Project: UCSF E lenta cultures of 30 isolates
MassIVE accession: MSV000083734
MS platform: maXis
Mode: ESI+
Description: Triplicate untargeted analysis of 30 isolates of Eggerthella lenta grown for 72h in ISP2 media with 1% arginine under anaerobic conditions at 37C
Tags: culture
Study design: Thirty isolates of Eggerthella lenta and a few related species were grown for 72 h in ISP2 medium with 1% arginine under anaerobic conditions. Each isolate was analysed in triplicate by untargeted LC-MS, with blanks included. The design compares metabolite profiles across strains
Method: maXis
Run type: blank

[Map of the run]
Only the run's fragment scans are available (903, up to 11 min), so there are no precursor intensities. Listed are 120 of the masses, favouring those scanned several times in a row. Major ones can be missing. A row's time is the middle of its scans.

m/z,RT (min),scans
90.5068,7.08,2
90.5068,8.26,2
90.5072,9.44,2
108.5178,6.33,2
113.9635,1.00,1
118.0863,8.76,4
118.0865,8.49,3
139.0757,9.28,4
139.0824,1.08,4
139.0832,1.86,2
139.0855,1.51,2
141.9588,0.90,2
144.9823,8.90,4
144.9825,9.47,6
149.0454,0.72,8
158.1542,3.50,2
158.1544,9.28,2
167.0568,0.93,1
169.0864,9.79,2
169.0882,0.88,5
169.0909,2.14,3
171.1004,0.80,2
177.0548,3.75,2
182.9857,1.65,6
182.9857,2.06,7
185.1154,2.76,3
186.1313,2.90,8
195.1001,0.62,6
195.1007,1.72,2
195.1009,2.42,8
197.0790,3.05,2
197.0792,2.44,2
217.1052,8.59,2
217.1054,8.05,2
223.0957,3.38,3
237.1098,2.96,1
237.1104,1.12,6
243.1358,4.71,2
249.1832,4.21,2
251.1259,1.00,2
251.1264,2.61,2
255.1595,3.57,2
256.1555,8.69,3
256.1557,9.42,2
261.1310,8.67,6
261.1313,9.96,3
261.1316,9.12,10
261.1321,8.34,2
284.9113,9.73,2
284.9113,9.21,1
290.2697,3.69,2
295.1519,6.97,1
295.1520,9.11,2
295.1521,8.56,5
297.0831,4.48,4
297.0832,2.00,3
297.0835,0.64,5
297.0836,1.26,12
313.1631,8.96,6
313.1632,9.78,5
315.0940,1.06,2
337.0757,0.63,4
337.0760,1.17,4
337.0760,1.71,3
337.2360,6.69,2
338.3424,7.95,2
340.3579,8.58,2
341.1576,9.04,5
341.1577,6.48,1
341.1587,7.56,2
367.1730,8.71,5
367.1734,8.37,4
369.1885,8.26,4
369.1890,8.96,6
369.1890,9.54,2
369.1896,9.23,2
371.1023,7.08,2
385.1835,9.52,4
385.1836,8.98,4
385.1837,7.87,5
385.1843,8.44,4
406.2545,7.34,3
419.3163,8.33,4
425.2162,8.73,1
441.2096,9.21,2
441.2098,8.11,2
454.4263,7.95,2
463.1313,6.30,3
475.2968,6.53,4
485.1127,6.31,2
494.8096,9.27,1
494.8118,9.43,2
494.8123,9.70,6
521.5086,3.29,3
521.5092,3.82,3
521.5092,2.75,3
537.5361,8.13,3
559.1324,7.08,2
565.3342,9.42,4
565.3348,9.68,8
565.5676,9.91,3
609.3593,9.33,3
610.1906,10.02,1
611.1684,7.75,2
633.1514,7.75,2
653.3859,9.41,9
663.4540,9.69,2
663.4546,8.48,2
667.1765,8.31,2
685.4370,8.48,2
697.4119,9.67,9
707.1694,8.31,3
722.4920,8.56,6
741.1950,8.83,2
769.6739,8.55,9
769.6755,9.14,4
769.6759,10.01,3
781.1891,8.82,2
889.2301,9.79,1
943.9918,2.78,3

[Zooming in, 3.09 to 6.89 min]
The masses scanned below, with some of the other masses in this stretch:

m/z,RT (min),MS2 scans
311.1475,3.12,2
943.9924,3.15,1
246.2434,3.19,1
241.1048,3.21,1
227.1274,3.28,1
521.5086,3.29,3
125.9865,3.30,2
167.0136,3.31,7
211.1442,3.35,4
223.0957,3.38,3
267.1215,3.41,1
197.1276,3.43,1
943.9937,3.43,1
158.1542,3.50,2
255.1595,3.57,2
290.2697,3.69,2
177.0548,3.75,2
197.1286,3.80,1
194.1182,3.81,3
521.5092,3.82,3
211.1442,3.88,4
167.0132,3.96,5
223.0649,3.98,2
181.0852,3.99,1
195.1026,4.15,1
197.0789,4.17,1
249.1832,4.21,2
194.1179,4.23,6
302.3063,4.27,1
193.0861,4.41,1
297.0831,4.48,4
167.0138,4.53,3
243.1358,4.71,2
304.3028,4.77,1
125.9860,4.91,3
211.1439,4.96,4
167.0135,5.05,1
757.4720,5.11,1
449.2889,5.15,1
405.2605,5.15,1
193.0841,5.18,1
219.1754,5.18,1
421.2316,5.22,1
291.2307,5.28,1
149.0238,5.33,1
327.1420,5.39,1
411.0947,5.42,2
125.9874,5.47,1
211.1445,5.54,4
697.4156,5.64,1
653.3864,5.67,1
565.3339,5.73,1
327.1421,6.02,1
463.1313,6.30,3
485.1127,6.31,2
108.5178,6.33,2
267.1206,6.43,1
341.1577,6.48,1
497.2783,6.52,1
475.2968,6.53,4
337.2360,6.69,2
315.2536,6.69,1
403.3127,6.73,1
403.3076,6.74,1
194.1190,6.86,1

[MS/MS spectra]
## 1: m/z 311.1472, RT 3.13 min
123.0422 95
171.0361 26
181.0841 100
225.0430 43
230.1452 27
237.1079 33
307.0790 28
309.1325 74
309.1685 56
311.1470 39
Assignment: No confident match or formula.

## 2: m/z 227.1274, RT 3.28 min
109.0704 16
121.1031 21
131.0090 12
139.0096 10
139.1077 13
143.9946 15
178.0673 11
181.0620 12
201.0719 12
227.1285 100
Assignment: Not annotated.

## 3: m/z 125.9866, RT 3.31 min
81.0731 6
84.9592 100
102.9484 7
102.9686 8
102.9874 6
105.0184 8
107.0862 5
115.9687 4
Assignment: Probably not a sample metabolite as such: calcium adduct ion, CaC3H4NO2+.

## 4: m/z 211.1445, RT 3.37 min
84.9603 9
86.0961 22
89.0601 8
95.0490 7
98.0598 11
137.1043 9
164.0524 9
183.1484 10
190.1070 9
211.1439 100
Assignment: Ion formula C11H19N2O2+; adduct and structure open.

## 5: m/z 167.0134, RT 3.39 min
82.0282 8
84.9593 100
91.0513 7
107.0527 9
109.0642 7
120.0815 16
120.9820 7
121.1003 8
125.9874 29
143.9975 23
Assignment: Reads as inorganic or metal-containing ion. A better scan would help confirm this.

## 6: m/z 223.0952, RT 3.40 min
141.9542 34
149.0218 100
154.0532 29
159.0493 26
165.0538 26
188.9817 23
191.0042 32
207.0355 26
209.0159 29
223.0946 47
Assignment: Unknown.

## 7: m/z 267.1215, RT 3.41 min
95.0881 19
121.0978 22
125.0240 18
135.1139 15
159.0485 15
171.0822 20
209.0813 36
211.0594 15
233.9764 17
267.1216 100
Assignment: Losses from the precursor: C4H8 to 211.0594. By mass alone: 125.0240 C6H5O3+.

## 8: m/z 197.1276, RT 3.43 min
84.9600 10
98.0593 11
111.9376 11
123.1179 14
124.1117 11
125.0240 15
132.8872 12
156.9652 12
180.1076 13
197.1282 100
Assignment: Best ion formula, uncertain: C10H17N2O2+. A better scan would help confirm this.

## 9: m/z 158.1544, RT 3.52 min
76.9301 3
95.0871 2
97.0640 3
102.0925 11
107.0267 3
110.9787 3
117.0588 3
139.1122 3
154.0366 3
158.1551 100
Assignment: Best ion formula, uncertain: C9H20NO+. A better scan would help confirm this.

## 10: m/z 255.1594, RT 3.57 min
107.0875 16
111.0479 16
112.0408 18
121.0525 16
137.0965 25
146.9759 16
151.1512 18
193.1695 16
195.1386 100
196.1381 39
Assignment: Best ion formula, uncertain: C14H23O4+. Much of the strong signal is not assigned to this ion.

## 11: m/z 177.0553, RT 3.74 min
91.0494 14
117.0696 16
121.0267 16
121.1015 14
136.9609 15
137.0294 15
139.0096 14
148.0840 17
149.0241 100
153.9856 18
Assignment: Ion formula C10H9O3+; adduct and structure open. A better scan would help confirm this. Much of the strong signal is not assigned to this ion.

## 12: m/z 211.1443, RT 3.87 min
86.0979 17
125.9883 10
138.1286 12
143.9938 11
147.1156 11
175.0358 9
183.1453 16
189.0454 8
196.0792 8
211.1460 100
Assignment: Best ion formula, uncertain: C11H19N2O2+.

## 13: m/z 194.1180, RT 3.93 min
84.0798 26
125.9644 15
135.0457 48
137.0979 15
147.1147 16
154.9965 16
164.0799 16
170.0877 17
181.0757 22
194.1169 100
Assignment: Best ion formula, uncertain: C11H16NO2+. Much of the strong signal is not assigned to this ion.

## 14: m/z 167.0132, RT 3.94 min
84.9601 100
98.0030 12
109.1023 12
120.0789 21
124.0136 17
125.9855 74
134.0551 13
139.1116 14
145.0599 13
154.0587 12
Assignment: Probably not a sample metabolite as such: calcium adduct ion, CaC5H7N2O2+. A better scan would help confirm this.

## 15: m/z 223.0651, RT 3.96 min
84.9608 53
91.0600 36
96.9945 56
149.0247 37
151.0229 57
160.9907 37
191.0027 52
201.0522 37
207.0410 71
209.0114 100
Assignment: Best ion formula, uncertain: C9H19S3+. A better scan would help confirm this. Much of the strong signal is not assigned to this ion.

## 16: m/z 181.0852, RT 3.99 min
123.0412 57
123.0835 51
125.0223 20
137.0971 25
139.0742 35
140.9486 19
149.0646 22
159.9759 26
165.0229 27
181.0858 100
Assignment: Best ion formula, uncertain: C10H13O3+. This spectrum alone may not be enough to confirm it. Much of the strong signal is not assigned to this ion.

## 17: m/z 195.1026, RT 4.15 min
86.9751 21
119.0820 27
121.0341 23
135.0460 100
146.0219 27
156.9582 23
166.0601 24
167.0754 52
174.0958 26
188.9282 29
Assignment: Ion formula C11H15O3+; adduct and structure open. A better scan would help confirm this. Much of the strong signal is not assigned to this ion.

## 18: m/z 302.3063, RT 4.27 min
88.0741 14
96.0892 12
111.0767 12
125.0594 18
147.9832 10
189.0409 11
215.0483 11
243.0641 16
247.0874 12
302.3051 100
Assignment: Best ion formula, uncertain: C18H40NO2+.

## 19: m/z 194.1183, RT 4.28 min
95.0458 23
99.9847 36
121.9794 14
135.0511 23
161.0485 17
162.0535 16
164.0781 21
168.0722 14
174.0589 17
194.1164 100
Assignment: Best ion formula, uncertain: C11H16NO2+. Much of the strong signal is not assigned to this ion.

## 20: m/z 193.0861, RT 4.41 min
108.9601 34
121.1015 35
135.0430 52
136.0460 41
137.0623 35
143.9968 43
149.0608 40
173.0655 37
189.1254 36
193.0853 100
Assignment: Best ion formula, uncertain: C11H13O3+. This spectrum alone may not be enough to confirm it. Much of the strong signal is not assigned to this ion.

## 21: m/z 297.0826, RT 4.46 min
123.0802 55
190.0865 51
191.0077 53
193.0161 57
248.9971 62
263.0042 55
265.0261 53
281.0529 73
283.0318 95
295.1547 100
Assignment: Reads as siloxane background ion. A better scan would help confirm this.

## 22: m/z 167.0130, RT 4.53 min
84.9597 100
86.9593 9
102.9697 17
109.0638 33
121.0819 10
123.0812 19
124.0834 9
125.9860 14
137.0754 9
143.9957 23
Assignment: Reads as inorganic or metal-containing ion.

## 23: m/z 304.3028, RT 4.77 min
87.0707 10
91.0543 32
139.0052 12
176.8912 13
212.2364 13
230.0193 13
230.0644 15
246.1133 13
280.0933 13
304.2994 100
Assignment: By mass alone: 91.0543 C7H7+. Possible markers: 91.0543 (benzyl or tropylium).

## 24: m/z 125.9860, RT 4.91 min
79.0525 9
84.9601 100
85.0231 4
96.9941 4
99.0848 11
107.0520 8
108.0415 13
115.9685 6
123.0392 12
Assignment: Probably not a sample metabolite as such: calcium adduct ion, CaC3H4NO2+. A better scan would help confirm this.

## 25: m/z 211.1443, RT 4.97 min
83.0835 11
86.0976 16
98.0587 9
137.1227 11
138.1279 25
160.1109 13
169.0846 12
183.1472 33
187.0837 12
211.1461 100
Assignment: By mass alone: 138.1279 C9H16N+, 86.0976 C5H12N+. Possible markers: 86.0976 (leucine or isoleucine immonium).

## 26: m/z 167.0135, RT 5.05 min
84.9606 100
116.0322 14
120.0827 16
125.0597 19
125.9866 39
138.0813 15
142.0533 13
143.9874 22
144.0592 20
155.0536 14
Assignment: Reads as inorganic or metal-containing ion. A better scan would help confirm this.

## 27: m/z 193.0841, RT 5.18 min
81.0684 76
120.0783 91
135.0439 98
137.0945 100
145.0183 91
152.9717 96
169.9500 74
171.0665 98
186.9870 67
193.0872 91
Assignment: Best ion formula, uncertain: C9H14NaO3+. A better scan would help confirm this. Much of the strong signal is not assigned to this ion.

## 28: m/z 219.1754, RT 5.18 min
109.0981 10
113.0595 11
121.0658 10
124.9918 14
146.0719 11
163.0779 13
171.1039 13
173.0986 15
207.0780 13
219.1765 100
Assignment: By mass alone: 121.0658 C8H9O+.

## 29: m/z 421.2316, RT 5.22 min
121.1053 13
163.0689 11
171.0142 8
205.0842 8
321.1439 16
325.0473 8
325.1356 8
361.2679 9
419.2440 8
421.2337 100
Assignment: Best ion formula, uncertain: C18H39NaO7P+. A better scan would help confirm this.

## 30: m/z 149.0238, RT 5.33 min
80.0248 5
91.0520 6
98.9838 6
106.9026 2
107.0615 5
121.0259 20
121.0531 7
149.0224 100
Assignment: Best ion formula, uncertain: C8H5O3+.

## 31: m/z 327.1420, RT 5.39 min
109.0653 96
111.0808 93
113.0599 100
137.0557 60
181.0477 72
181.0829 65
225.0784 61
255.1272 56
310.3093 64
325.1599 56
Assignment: Best ion formula, uncertain: C14H24NaO7+. This spectrum alone may not be enough to confirm it.

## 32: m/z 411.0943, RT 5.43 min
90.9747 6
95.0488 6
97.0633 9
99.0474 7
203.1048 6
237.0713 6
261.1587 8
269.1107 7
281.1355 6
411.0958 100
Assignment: Best ion formula, uncertain: C20H15F3N2NaO3+. This ion alone may not settle the call.

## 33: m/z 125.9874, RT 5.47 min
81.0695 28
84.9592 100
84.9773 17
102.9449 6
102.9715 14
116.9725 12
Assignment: Reads as inorganic or metal-containing ion. A better scan would help confirm this.

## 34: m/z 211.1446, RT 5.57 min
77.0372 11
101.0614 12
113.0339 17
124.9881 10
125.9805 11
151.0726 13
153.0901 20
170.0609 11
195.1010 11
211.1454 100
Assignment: Best ion formula, uncertain: C11H19N2O2+.

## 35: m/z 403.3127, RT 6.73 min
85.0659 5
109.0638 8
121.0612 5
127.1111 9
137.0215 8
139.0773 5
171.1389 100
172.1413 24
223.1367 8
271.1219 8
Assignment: By mass alone: 171.1389 C10H19O2+, 85.0659 C5H9O+.

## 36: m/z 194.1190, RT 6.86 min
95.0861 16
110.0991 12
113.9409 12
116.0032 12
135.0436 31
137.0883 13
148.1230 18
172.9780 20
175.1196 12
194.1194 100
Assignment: Best ion formula, uncertain: C11H16NO2+. A better scan would help confirm this.

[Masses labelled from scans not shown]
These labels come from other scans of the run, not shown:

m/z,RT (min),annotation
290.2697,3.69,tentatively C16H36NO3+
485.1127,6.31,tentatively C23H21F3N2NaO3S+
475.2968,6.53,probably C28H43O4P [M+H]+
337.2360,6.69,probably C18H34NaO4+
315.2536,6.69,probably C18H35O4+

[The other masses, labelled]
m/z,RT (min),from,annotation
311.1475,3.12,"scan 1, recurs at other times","not assigned (perhaps background, or a peak's tail)"
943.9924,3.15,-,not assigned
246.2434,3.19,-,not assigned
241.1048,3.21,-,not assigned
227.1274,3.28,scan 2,not assigned
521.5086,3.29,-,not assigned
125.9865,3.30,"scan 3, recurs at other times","probably a calcium adduct ion (perhaps background, or a peak's tail)"
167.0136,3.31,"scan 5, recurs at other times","probably an inorganic or metal-containing ion (perhaps background, or a peak's tail)"
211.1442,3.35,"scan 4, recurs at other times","probably C11H19N2O2+ (perhaps background, or a peak's tail)"
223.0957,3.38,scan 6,not assigned
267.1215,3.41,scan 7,not assigned
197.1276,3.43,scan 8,tentatively C10H17N2O2+
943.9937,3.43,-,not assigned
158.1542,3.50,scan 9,tentatively C9H20NO+
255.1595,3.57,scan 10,tentatively C14H23O4+ (the spectrum may be mixed)
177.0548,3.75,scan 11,probably C10H9O3+ (the spectrum may be mixed)
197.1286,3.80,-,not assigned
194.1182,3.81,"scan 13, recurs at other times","tentatively C11H16NO2+ (the spectrum may be mixed) (perhaps background, or a peak's tail)"
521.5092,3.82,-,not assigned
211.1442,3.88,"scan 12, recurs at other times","tentatively C11H19N2O2+ (perhaps background, or a peak's tail)"
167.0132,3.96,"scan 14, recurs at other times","probably a calcium adduct ion (perhaps background, or a peak's tail)"
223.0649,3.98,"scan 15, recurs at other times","tentatively C9H19S3+ (the spectrum may be mixed) (perhaps background, or a peak's tail)"
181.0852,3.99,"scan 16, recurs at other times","tentatively C10H13O3+ (the spectrum may be mixed) (perhaps background, or a peak's tail)"
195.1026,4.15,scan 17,probably C11H15O3+ (the spectrum may be mixed)
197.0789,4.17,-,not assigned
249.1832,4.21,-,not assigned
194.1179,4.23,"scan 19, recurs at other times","tentatively C11H16NO2+ (the spectrum may be mixed) (perhaps background, or a peak's tail)"
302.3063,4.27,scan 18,tentatively C18H40NO2+
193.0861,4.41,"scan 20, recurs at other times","tentatively C11H13O3+ (the spectrum may be mixed) (perhaps background, or a peak's tail)"
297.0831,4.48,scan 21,probably a siloxane background ion
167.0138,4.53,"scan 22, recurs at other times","probably an inorganic or metal-containing ion (perhaps background, or a peak's tail)"
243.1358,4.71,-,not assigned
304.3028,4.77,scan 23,not assigned
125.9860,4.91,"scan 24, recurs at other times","probably a calcium adduct ion (perhaps background, or a peak's tail)"
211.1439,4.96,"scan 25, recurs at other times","not assigned (perhaps background, or a peak's tail)"
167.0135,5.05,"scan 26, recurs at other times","probably an inorganic or metal-containing ion (perhaps background, or a peak's tail)"
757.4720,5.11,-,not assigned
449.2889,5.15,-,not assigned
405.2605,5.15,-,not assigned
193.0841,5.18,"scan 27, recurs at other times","tentatively C9H14NaO3+ (the spectrum may be mixed) (perhaps background, or a peak's tail)"
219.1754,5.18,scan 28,not assigned
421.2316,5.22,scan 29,tentatively C18H39NaO7P+
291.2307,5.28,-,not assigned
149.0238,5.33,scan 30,tentatively C8H5O3+
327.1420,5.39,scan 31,tentatively C14H24NaO7+
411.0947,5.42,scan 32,tentatively C20H15F3N2NaO3+
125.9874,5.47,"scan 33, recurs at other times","probably an inorganic or metal-containing ion (perhaps background, or a peak's tail)"
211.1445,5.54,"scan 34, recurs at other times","tentatively C11H19N2O2+ (perhaps background, or a peak's tail)"
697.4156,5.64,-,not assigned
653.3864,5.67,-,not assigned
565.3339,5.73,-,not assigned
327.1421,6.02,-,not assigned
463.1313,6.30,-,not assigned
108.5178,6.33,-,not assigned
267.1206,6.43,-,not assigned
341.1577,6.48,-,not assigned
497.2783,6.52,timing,probably [M+Na]+ of the molecule that gives 475.2968 (C28H43O4P)
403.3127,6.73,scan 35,not assigned
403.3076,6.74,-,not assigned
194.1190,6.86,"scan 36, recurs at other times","tentatively C11H16NO2+ (perhaps background, or a peak's tail)"

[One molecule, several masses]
- At 6.53 min, 2 masses probably come from one molecule, C28H43O4P: 475.2968 [M+H]+ and 497.2783 [M+Na]+.